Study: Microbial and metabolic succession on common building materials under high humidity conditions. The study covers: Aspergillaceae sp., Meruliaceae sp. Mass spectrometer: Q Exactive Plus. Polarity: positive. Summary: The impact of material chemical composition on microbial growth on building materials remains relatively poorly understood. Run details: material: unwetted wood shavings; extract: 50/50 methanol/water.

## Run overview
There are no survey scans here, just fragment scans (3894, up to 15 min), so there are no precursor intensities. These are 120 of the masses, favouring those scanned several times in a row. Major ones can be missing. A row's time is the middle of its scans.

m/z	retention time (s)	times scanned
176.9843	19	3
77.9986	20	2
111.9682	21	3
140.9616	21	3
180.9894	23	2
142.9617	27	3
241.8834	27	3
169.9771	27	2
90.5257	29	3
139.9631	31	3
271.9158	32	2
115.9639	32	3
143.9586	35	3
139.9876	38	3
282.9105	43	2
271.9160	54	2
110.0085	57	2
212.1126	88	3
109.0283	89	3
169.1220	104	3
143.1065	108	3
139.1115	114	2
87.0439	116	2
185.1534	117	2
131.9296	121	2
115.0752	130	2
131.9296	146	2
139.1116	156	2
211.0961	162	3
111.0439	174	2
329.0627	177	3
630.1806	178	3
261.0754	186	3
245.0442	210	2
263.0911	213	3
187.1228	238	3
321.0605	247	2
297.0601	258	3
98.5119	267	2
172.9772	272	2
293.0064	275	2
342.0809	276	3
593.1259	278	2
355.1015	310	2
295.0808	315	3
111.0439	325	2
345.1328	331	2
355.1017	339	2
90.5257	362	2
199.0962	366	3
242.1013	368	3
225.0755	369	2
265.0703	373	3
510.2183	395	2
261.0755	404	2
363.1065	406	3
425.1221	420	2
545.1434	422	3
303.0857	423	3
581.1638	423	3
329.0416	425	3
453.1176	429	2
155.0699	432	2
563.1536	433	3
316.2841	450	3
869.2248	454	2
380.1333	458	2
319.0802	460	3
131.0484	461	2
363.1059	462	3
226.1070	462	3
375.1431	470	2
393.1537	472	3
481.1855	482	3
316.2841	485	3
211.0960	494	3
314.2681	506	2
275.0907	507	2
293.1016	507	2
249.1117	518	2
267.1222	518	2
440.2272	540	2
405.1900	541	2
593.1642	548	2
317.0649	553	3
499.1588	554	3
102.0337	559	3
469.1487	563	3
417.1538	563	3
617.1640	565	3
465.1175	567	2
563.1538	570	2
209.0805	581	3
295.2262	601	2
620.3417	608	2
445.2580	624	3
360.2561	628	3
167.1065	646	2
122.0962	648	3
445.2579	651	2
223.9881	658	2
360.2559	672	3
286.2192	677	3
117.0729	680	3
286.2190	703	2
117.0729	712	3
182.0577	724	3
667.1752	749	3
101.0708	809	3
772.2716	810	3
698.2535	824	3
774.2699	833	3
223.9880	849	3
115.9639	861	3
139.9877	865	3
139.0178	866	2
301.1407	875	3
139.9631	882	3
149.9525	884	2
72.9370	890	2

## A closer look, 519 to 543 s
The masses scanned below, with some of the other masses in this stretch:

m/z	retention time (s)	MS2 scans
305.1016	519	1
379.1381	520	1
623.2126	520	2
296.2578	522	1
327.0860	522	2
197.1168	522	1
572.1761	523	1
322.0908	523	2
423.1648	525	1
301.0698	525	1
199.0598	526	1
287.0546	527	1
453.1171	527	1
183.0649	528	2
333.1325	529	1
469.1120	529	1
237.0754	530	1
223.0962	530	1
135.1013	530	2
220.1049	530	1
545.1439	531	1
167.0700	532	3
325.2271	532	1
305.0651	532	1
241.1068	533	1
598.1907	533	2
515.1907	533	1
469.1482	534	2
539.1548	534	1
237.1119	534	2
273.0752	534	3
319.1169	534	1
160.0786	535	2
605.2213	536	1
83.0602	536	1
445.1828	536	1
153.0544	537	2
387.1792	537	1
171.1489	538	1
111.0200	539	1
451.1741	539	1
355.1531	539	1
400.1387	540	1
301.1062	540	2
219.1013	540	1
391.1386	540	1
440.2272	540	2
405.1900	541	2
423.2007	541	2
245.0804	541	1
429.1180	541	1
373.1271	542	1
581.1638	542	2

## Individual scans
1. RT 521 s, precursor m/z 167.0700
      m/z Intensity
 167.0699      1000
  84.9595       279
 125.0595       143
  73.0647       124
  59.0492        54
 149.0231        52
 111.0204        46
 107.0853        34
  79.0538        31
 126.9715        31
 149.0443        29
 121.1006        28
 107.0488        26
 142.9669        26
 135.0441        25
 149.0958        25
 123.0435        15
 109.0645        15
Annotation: Ion formula C9H11O3+; adduct and structure open. Possibly formed in the source.

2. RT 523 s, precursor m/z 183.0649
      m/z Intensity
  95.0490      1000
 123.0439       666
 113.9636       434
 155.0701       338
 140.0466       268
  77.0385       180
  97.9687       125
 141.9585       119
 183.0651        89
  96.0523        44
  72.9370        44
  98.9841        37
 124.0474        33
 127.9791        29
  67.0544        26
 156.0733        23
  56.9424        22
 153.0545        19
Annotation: Ion formula C9H11O4+; adduct and structure open. Possibly formed in the source. Confidence 1.00.
Assigned peaks: m/z 183.0651 precursor; m/z 155.0701 C8H11O3+ loss of CO; m/z 140.0466 C7H8O3+•; m/z 123.0439 C7H7O2+ loss of C2H4O2; m/z 95.0490 C6H7O+ loss of C3H4O3; m/z 77.0385 C6H5+

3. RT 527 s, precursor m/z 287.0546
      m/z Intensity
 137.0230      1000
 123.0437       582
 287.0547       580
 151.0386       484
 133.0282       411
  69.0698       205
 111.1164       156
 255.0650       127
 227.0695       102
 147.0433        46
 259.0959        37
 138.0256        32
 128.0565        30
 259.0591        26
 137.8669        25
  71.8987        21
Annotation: Ion formula C15H11O6+; adduct and structure open. Possibly formed in the source. Confidence 0.99.
Assigned peaks: m/z 287.0547 precursor; m/z 151.0386 C8H7O3+; m/z 147.0433 C9H7O2+; m/z 137.0230 C7H5O3+; m/z 133.0282 C8H5O2+; m/z 123.0437 C7H7O2+

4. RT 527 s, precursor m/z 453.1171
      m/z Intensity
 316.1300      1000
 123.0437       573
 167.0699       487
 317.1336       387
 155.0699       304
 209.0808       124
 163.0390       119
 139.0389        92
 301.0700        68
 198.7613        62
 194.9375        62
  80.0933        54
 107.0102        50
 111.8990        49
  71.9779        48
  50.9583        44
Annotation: Ion formula probably C24H21O9+. Confidence 0.65.
Assigned peaks: m/z 301.0700 C16H13O6+; m/z 209.0808 C11H13O4+; m/z 167.0699 C9H11O3+; m/z 163.0390 C9H7O3+; m/z 155.0699 C8H11O3+; m/z 139.0389 C7H7O3+; m/z 123.0437 C7H7O2+
Candidates for C24H20O9 [M+H]+, with the chance of each: Cinchonain-Ib, O=C1CC(c2ccc(O)c(O)c2)c2c(cc(O)c3c2OC(c2ccc(O)c(O)c2)C(O)C3)O1, p=0.38; O=C1CC(c2ccc(O)c(O)c2)c2c(cc(O)c3c2OC(c2cc(O)cc(O)c2)C(O)C3)O1, p=0.05; O=C1CC(c2ccc(O)c(O)c2)c2c(cc3c(c2O)CC(O)C(c2ccc(O)c(O)c2)O3)O1, p=0.04; not listed, p=0.53

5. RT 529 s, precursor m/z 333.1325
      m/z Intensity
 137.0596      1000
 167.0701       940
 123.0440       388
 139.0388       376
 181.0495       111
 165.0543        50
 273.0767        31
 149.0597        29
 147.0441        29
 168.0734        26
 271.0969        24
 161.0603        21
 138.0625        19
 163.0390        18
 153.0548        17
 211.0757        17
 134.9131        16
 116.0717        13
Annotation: Ion formula C18H21O6+; adduct and structure open. Confidence 1.00.
Assigned peaks: m/z 181.0495 C9H9O4+; m/z 167.0701 C9H11O3+; m/z 165.0543 C9H9O3+; m/z 139.0388 C7H7O3+; m/z 137.0596 C8H9O2+; m/z 123.0440 C7H7O2+

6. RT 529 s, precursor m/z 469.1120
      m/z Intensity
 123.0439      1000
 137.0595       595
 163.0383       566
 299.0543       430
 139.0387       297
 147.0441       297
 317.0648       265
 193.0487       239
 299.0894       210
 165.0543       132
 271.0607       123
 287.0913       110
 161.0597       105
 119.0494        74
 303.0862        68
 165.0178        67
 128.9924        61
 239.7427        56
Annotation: Ion formula probably C24H21O10+. Confidence 0.86.
Assigned peaks: m/z 317.0648 C16H13O7+; m/z 303.0862 C16H15O6+; m/z 299.0543 C16H11O6+; m/z 287.0913 C16H15O5+; m/z 271.0607 C15H11O5+; m/z 193.0487 C10H9O4+; m/z 165.0543 C9H9O3+; m/z 165.0178 C8H5O4+; m/z 163.0383 C9H7O3+; m/z 161.0597 C10H9O2+; m/z 147.0441 C9H7O2+; m/z 139.0387 C7H7O3+; m/z 137.0595 C8H9O2+; m/z 123.0439 C7H7O2+; m/z 119.0494 C8H7O+

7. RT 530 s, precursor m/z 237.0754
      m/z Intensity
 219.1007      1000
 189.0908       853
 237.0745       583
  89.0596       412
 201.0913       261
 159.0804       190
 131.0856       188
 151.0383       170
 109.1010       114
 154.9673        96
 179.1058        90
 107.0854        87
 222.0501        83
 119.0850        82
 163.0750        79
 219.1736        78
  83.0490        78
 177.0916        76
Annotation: Ion formula probably C12H13O5+.

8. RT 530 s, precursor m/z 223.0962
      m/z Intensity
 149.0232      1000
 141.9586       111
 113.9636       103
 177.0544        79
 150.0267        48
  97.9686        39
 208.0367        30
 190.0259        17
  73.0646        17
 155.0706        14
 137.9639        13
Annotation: Tentatively Diethyl phthalate, CCOC(=O)c1ccccc1C(=O)OCC (C12H14O4, [M+H]+). Confidence 0.63.
Assigned peaks: m/z 177.0544 C10H9O3+ loss of C2H6O; m/z 149.0232 C8H5O3+ loss of C4H10O
Candidates for C12H14O4 [M+H]+, with the chance of each: Diethyl phthalate, CCOC(=O)c1ccccc1C(=O)OCC, p=0.63; not listed, p=0.37

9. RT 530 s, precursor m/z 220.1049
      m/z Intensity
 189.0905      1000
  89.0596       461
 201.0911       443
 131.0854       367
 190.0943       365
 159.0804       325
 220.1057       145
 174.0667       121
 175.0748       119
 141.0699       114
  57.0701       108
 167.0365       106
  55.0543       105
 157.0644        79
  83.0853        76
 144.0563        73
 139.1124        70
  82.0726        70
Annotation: Ion formula probably C13H15O3+. What was isolated is the M+1 isotope of that ion. Confidence 0.54.

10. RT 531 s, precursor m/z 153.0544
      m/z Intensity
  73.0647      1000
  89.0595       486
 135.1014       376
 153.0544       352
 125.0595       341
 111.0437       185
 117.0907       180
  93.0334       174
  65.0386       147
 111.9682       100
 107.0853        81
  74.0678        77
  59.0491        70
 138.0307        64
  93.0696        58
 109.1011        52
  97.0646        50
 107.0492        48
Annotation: Ion formula C8H9O3+; adduct and structure open.

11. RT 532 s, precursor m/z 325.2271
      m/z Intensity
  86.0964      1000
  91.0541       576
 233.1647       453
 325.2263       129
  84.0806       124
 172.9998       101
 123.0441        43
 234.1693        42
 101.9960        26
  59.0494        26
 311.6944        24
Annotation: Ion formula C21H29N2O+; adduct and structure open. Confidence 1.00.
Assigned peaks: m/z 325.2263 precursor; m/z 233.1647 C14H21N2O+ loss of C7H8; m/z 91.0541 C7H7+; m/z 86.0964 C5H12N+; m/z 84.0806 C5H10N+

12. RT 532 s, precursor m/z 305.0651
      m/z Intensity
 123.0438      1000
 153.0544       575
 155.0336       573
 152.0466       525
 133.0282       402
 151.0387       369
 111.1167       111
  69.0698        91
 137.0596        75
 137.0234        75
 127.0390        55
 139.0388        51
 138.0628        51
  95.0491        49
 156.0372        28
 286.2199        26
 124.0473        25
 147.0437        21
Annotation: Ion formula C15H13O7+; adduct and structure open. Confidence 0.99.
Assigned peaks: m/z 155.0336 C7H7O4+; m/z 153.0544 C8H9O3+; m/z 152.0466 C8H8O3+•; m/z 151.0387 C8H7O3+; m/z 139.0388 C7H7O3+; m/z 137.0596 C8H9O2+; m/z 137.0234 C7H5O3+; m/z 133.0282 C8H5O2+; m/z 127.0390 C6H7O3+; m/z 123.0438 C7H7O2+; m/z 95.0491 C6H7O+

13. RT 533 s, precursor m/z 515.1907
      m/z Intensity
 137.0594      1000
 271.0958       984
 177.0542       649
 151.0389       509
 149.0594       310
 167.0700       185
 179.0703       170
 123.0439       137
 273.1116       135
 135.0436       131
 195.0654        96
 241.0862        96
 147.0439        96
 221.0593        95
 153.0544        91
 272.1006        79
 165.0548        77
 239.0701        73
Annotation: Ion formula probably C27H31O10+. Confidence 0.81.
Assigned peaks: m/z 273.1116 C16H17O4+; m/z 271.0958 C16H15O4+; m/z 241.0862 C15H13O3+; m/z 239.0701 C15H11O3+; m/z 221.0593 C15H9O2+; m/z 195.0654 C10H11O4+; m/z 179.0703 C10H11O3+; m/z 177.0542 C10H9O3+; m/z 167.0700 C9H11O3+; m/z 165.0548 C9H9O3+; m/z 153.0544 C8H9O3+; m/z 151.0389 C8H7O3+; m/z 149.0594 C9H9O2+; m/z 147.0439 C9H7O2+; m/z 137.0594 C8H9O2+; m/z 135.0436 C8H7O2+; m/z 123.0439 C7H7O2+

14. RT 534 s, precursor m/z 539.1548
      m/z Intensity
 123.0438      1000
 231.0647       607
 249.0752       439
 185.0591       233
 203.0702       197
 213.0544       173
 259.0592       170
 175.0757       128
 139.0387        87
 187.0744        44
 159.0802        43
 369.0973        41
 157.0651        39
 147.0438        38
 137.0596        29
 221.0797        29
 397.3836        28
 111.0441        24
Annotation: Likely formula C28H26O11 ([M+H]+, ion C28H27O11+). Confidence 0.75.
Assigned peaks: m/z 369.0973 C20H17O7+; m/z 259.0592 C14H11O5+; m/z 249.0752 C13H13O5+; m/z 231.0647 C13H11O4+; m/z 213.0544 C13H9O3+; m/z 203.0702 C12H11O3+; m/z 187.0744 C12H11O2+; m/z 185.0591 C12H9O2+; m/z 175.0757 C11H11O2+; m/z 159.0802 C11H11O+; m/z 139.0387 C7H7O3+; m/z 123.0438 C7H7O2+

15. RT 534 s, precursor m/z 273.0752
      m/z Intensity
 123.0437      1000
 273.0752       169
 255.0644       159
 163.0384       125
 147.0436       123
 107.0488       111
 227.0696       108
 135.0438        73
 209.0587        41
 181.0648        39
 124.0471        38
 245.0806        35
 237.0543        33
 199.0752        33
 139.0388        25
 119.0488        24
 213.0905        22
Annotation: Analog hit: Melilitocarpan B | COc1ccc2c(c1O)OCC1c3ccc(O)cc3OC21 | [M+H]+ | delta -14.0157 | -CH2. That gives C15H12O5 ([M+H]+). Treat the relationship as a lead only.
Assigned peaks: m/z 273.0752 precursor; m/z 255.0644 C15H11O4+ loss of H2O; m/z 245.0806 C14H13O4+ loss of CO; m/z 237.0543 C15H9O3+ loss of 2 H2O; m/z 227.0696 C14H11O3+ loss of CH2O2; m/z 209.0587 C14H9O2+ loss of CH2O2 + H2O; m/z 199.0752 C13H11O2+ loss of C2H2O3; m/z 181.0648 C13H9O+ loss of C2H4O4; m/z 163.0384 C9H7O3+; m/z 147.0436 C9H7O2+; m/z 139.0388 C7H7O3+; m/z 135.0438 C8H7O2+; m/z 123.0437 C7H7O2+

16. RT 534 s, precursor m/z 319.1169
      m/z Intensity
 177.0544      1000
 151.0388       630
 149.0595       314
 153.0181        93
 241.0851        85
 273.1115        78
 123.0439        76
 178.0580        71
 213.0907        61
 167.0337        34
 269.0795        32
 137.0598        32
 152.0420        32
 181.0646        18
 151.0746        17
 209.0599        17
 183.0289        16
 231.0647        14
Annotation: Likely formula C17H18O6 ([M+H]+, ion C17H19O6+). Confidence 0.98.
Assigned peaks: m/z 273.1115 C16H17O4+ loss of CH2O2; m/z 241.0851 C15H13O3+ loss of C2H6O3; m/z 213.0907 C14H13O2+; m/z 177.0544 C10H9O3+; m/z 153.0181 C7H5O4+; m/z 151.0388 C8H7O3+; m/z 149.0595 C9H9O2+; m/z 123.0439 C7H7O2+
Candidates for C17H18O6 [M+H]+, with the chance of each: COc1cc(C(=O)C(CO)c2ccc(O)c(OC)c2)ccc1O, p=0.41; Erone, COc1cc(C(=O)C(CO)Oc2ccccc2OC)ccc1O, p=0.18; COc1ccc(C(=O)C(O)Cc2ccc(O)c(OC)c2)c(O)c1, p=0.07; COc1ccc(O)c(C(=O)C(CO)c2ccc(OC)c(O)c2)c1, p=0.04; not listed, p=0.30

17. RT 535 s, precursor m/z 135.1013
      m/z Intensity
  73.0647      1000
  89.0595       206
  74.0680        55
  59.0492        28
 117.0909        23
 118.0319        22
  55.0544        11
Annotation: Likely 2-(2-Ethoxyethoxy)ethanol, CCOCCOCCO (C6H14O3, [M+H]+). Confidence 0.80.
Assigned peaks: m/z 89.0595 C4H9O2+ loss of C2H6O; m/z 73.0647 C4H9O+ loss of C2H6O2
Candidates for C6H14O3 [M+H]+, with the chance of each: 2-(2-Ethoxyethoxy)ethanol, CCOCCOCCO, p=0.80; not listed, p=0.20

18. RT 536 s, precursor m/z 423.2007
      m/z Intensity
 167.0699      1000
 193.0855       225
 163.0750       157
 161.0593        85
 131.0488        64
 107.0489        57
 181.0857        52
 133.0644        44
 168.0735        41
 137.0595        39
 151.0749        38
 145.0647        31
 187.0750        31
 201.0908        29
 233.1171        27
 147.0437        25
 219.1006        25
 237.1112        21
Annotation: Tentatively 5,5'-Dimethoxysecoisolariciresinol, COc1cc(CC(CO)C(CO)Cc2cc(OC)c(O)c(OC)c2)cc(OC)c1O (C22H30O8, [M+H]+). Confidence 0.56.
Assigned peaks: m/z 193.0855 C11H13O3+; m/z 181.0857 C10H13O3+; m/z 167.0699 C9H11O3+; m/z 163.0750 C10H11O2+; m/z 161.0593 C10H9O2+; m/z 133.0644 C9H9O+; m/z 131.0488 C9H7O+; m/z 107.0489 C7H7O+
Candidates for C22H30O8 [M+H]+, with the chance of each: 5,5'-Dimethoxysecoisolariciresinol, COc1cc(CC(CO)C(CO)Cc2cc(OC)c(O)c(OC)c2)cc(OC)c1O, p=0.56; COc1cc(CC(O)C(O)CC(O)CCc2cc(OC)c(O)c(OC)c2)ccc1O, p=0.04; not listed, p=0.40

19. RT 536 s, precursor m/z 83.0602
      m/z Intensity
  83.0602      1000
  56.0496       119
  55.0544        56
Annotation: Likely formula C4H6N2 ([M+H]+, ion C4H7N2+). Confidence 0.93.
Assigned peaks: m/z 83.0602 precursor; m/z 56.0496 C3H6N+ loss of HCN
Candidates for C4H6N2 [M+H]+, with the chance of each: Fomepizole, Cc1cn[nH]c1, p=0.33; 4-methylimidazole, Cc1cnc[nH]1, p=0.05; N-methylpyrazole, Cn1cccn1, p=0.04; 5-methyl-1H-pyrazole, Cc1ccn[nH]1, p=0.03; 1-Methylimidazole, Cn1ccnc1, p=0.03; not listed, p=0.52

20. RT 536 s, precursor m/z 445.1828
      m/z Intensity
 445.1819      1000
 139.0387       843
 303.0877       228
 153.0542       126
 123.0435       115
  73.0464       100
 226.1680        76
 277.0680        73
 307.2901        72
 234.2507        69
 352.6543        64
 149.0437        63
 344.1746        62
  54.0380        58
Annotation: Comes out with scan 18, and the two masses fit one molecule, C22H30O8, as [M+H]+ there and [M+Na]+ here. So this ion is probably C22H30NaO8+.
Assigned peaks: m/z 445.1819 precursor; m/z 277.0680 C12H14NaO6+; m/z 153.0542 C8H9O3+; m/z 149.0437 C5H9O5+; m/z 139.0387 C7H7O3+; m/z 123.0435 C7H7O2+

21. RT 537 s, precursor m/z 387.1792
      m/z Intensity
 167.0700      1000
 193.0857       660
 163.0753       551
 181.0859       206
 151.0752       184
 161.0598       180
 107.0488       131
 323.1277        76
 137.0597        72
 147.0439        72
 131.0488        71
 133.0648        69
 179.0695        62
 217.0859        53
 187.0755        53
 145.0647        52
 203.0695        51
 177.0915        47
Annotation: Appears at about the same time as scan 18, and together they fit one molecule, C22H30O8, as [M+H]+ there and [M+H-2H2O]+ here. So this ion is probably C22H27O6+.
Assigned peaks: m/z 323.1277 C20H19O4+; m/z 217.0859 C13H13O3+; m/z 203.0695 C12H11O3+; m/z 193.0857 C11H13O3+; m/z 187.0755 C12H11O2+; m/z 181.0859 C10H13O3+; m/z 179.0695 C10H11O3+; m/z 177.0915 C11H13O2+; m/z 167.0700 C9H11O3+; m/z 163.0753 C10H11O2+; m/z 161.0598 C10H9O2+; m/z 151.0752 C9H11O2+; m/z 147.0439 C9H7O2+; m/z 145.0647 C10H9O+; m/z 137.0597 C8H9O2+; m/z 133.0648 C9H9O+; m/z 131.0488 C9H7O+; m/z 107.0488 C7H7O+
Candidates for C22H28O7 [M+H-H2O]+, with the chance of each: COCC=Cc1ccc(OC(CO)Cc2cc(OC)c(O)c(OC)c2)c(OC)c1 (in silico), p=0.12; COCC=Cc1ccc(OC(COC)C(O)c2ccc(O)c(OC)c2)c(OC)c1, p=0.08; not listed, p=0.80

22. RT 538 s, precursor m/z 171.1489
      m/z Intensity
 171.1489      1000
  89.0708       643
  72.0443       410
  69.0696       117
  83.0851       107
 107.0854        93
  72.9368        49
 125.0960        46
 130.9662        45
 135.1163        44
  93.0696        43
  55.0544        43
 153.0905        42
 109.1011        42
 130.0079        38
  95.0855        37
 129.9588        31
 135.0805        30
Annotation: [M+H]+ of C9H18N2O; a weak lead is 3-Cyclohexyl-1,1-dimethylurea, CN(C)C(=O)NC1CCCCC1 or something close to it. Confidence 0.55.
Assigned peaks: m/z 171.1489 precursor; m/z 125.0960 C8H13O+ loss of CH6N2; m/z 109.1011 C8H13+ loss of CH6N2O; m/z 107.0854 C8H11+; m/z 95.0855 C7H11+ loss of C2H8N2O; m/z 93.0696 C7H9+; m/z 89.0708 C3H9N2O+ loss of C6H10; m/z 83.0851 C6H11+ loss of C3H8N2O; m/z 72.0443 C3H6NO+ loss of C6H13N; m/z 69.0696 C5H9+; m/z 55.0544 C4H7+
Candidates for C9H18N2O [M+H]+, with the chance of each: 3-Cyclohexyl-1,1-dimethylurea, CN(C)C(=O)NC1CCCCC1, p=0.29; not listed, p=0.71

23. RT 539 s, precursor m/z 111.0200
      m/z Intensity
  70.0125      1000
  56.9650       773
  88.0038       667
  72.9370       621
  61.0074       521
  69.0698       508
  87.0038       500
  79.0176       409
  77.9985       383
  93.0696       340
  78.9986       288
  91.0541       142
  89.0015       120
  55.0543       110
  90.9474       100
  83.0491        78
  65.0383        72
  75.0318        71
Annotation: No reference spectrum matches. No confident formula.

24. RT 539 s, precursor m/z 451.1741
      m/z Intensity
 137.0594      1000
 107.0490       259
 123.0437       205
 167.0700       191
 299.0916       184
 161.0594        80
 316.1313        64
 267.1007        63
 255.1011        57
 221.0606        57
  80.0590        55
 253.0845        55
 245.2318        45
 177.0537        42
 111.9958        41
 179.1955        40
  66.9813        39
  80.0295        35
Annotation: Ion formula probably C26H27O7+. A better scan would help confirm this. Confidence 0.79.
Assigned peaks: m/z 299.0916 C17H15O5+; m/z 267.1007 C17H15O3+; m/z 255.1011 C16H15O3+; m/z 253.0845 C16H13O3+; m/z 177.0537 C10H9O3+; m/z 167.0700 C9H11O3+; m/z 161.0594 C10H9O2+; m/z 137.0594 C8H9O2+; m/z 123.0437 C7H7O2+; m/z 107.0490 C7H7O+

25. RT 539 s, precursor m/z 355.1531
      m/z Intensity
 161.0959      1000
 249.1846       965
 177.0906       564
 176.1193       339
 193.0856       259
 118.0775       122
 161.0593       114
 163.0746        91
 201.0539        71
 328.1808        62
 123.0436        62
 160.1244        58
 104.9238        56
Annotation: Ion formula probably C21H23O5+. Confidence 0.51.
Assigned peaks: m/z 201.0539 C12H9O3+; m/z 193.0856 C11H13O3+; m/z 177.0906 C11H13O2+; m/z 176.1193 C12H16O+•; m/z 163.0746 C10H11O2+; m/z 161.0959 C11H13O+; m/z 161.0593 C10H9O2+; m/z 123.0436 C7H7O2+; m/z 118.0775 C9H10+•

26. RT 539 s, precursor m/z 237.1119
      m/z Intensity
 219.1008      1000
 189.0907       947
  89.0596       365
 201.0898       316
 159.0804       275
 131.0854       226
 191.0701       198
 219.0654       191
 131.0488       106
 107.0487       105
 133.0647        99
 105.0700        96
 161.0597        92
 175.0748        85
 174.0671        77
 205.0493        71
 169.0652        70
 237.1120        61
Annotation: Likely formula C13H16O4 ([M+H]+, ion C13H17O4+). Confidence 0.96.
Assigned peaks: m/z 237.1120 precursor; m/z 219.1008 C13H15O3+ loss of H2O; m/z 201.0898 C13H13O2+ loss of 2 H2O; m/z 191.0701 C11H11O3+ loss of C2H6O; m/z 189.0907 C12H13O2+ loss of CH4O2; m/z 175.0748 C11H11O2+ loss of C2H6O2; m/z 169.0652 C12H9O+; m/z 161.0597 C10H9O2+ loss of C3H8O2; m/z 159.0804 C11H11O+ loss of C2H6O3; m/z 133.0647 C9H9O+; m/z 131.0854 C10H11+; m/z 131.0488 C9H7O+; m/z 107.0487 C7H7O+; m/z 105.0700 C8H9+; m/z 89.0596 C4H9O2+
Candidates for C13H16O4 [M+H]+, with the chance of each: COc1cc(C2OCC3COCC32)ccc1O, p=0.28; COc1cc(C23COCC2COC3)ccc1O, p=0.14; not listed, p=0.58

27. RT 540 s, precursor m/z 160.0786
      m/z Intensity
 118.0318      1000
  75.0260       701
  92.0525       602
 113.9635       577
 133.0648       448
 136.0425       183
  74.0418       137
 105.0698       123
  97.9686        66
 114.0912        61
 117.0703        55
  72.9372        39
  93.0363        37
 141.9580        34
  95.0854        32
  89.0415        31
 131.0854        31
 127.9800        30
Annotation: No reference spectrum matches. Tentative formulas, best first: C7H14NOS+ 0.31. Precursor loses C3H6 to 118.0318. Fragments with one fitting formula: 114.0912 C6H12NO+.

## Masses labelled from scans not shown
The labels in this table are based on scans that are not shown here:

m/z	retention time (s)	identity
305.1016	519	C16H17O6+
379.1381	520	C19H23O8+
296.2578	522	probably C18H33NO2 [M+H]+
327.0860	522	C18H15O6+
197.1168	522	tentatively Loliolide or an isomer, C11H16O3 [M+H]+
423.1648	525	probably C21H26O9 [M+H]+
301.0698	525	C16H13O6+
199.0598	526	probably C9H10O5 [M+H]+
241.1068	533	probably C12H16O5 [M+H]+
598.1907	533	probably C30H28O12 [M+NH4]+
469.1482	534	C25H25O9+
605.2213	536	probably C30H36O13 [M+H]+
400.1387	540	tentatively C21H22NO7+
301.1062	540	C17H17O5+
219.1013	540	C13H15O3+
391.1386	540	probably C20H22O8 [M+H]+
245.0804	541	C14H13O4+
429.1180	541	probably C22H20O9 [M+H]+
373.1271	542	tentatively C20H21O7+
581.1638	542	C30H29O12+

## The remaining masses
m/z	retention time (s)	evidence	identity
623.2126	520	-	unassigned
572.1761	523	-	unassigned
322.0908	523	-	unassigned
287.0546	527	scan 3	C15H11O6+
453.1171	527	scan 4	tentatively C24H21O9+
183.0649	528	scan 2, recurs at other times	C9H11O4+ (perhaps background, or a peak's tail)
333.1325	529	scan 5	C18H21O6+
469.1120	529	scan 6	tentatively C24H21O10+
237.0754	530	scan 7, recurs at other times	tentatively C12H13O5+ (perhaps background, or a peak's tail)
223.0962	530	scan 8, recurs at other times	tentatively Diethyl phthalate, C12H14O4 [M+H]+, usually a lab contaminant (perhaps background, or a peak's tail)
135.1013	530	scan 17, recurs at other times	likely 2-(2-Ethoxyethoxy)ethanol, C6H14O3 [M+H]+, usually a lab contaminant (perhaps background, or a peak's tail)
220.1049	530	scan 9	perhaps an isotope peak of C13H15O3+
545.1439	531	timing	probably [M+H-2H2O]+ of the molecule that gives 598.1907 (C30H28O12)
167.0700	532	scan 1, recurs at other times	probably C9H11O3+ (perhaps background, or a peak's tail)
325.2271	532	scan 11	C21H29N2O+
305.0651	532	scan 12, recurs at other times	C15H13O7+ (perhaps background, or a peak's tail)
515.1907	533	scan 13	tentatively C27H31O10+
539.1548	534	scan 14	probably C28H26O11 [M+H]+
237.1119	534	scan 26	probably C13H16O4 [M+H]+
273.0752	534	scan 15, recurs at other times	probably C15H12O5 [M+H]+ (perhaps background, or a peak's tail)
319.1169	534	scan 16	probably C17H18O6 [M+H]+
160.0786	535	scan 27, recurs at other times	unassigned (perhaps background, or a peak's tail)
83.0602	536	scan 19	probably C4H6N2 [M+H]+
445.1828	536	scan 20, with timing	probably [M+Na]+ of the molecule that gives 423.2007 (tentatively 5,5'-Dimethoxysecoisolariciresinol)
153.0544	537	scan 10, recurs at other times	probably C8H9O3+ (perhaps background, or a peak's tail)
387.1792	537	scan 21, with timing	probably [M+H-2H2O]+ of the molecule that gives 423.2007 (tentatively 5,5'-Dimethoxysecoisolariciresinol)
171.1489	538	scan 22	tentatively 3-Cyclohexyl-1,1-dimethylurea or an isomer, C9H18N2O [M+H]+
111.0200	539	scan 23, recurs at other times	unassigned (perhaps background, or a peak's tail)
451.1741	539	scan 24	tentatively C26H27O7+
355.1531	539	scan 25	tentatively C21H23O5+
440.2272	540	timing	probably [M+NH4]+ of the molecule that gives 423.2007 (tentatively 5,5'-Dimethoxysecoisolariciresinol)
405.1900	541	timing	probably [M+H-H2O]+ of the molecule that gives 423.2007 (tentatively 5,5'-Dimethoxysecoisolariciresinol)
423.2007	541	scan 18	tentatively 5,5'-Dimethoxysecoisolariciresinol, C22H30O8 [M+H]+

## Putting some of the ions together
- At 533 s, 2 masses probably come from one molecule, C30H28O12: 598.1907 [M+NH4]+ and 545.1439 [M+H-2H2O]+.
- At 541 s, 5 masses probably come from one molecule, tentatively 5,5'-Dimethoxysecoisolariciresinol (C22H30O8): 423.2007 [M+H]+, 445.1828 [M+Na]+, 440.2272 [M+NH4]+, 405.1900 [M+H-H2O]+ and 387.1792 [M+H-2H2O]+.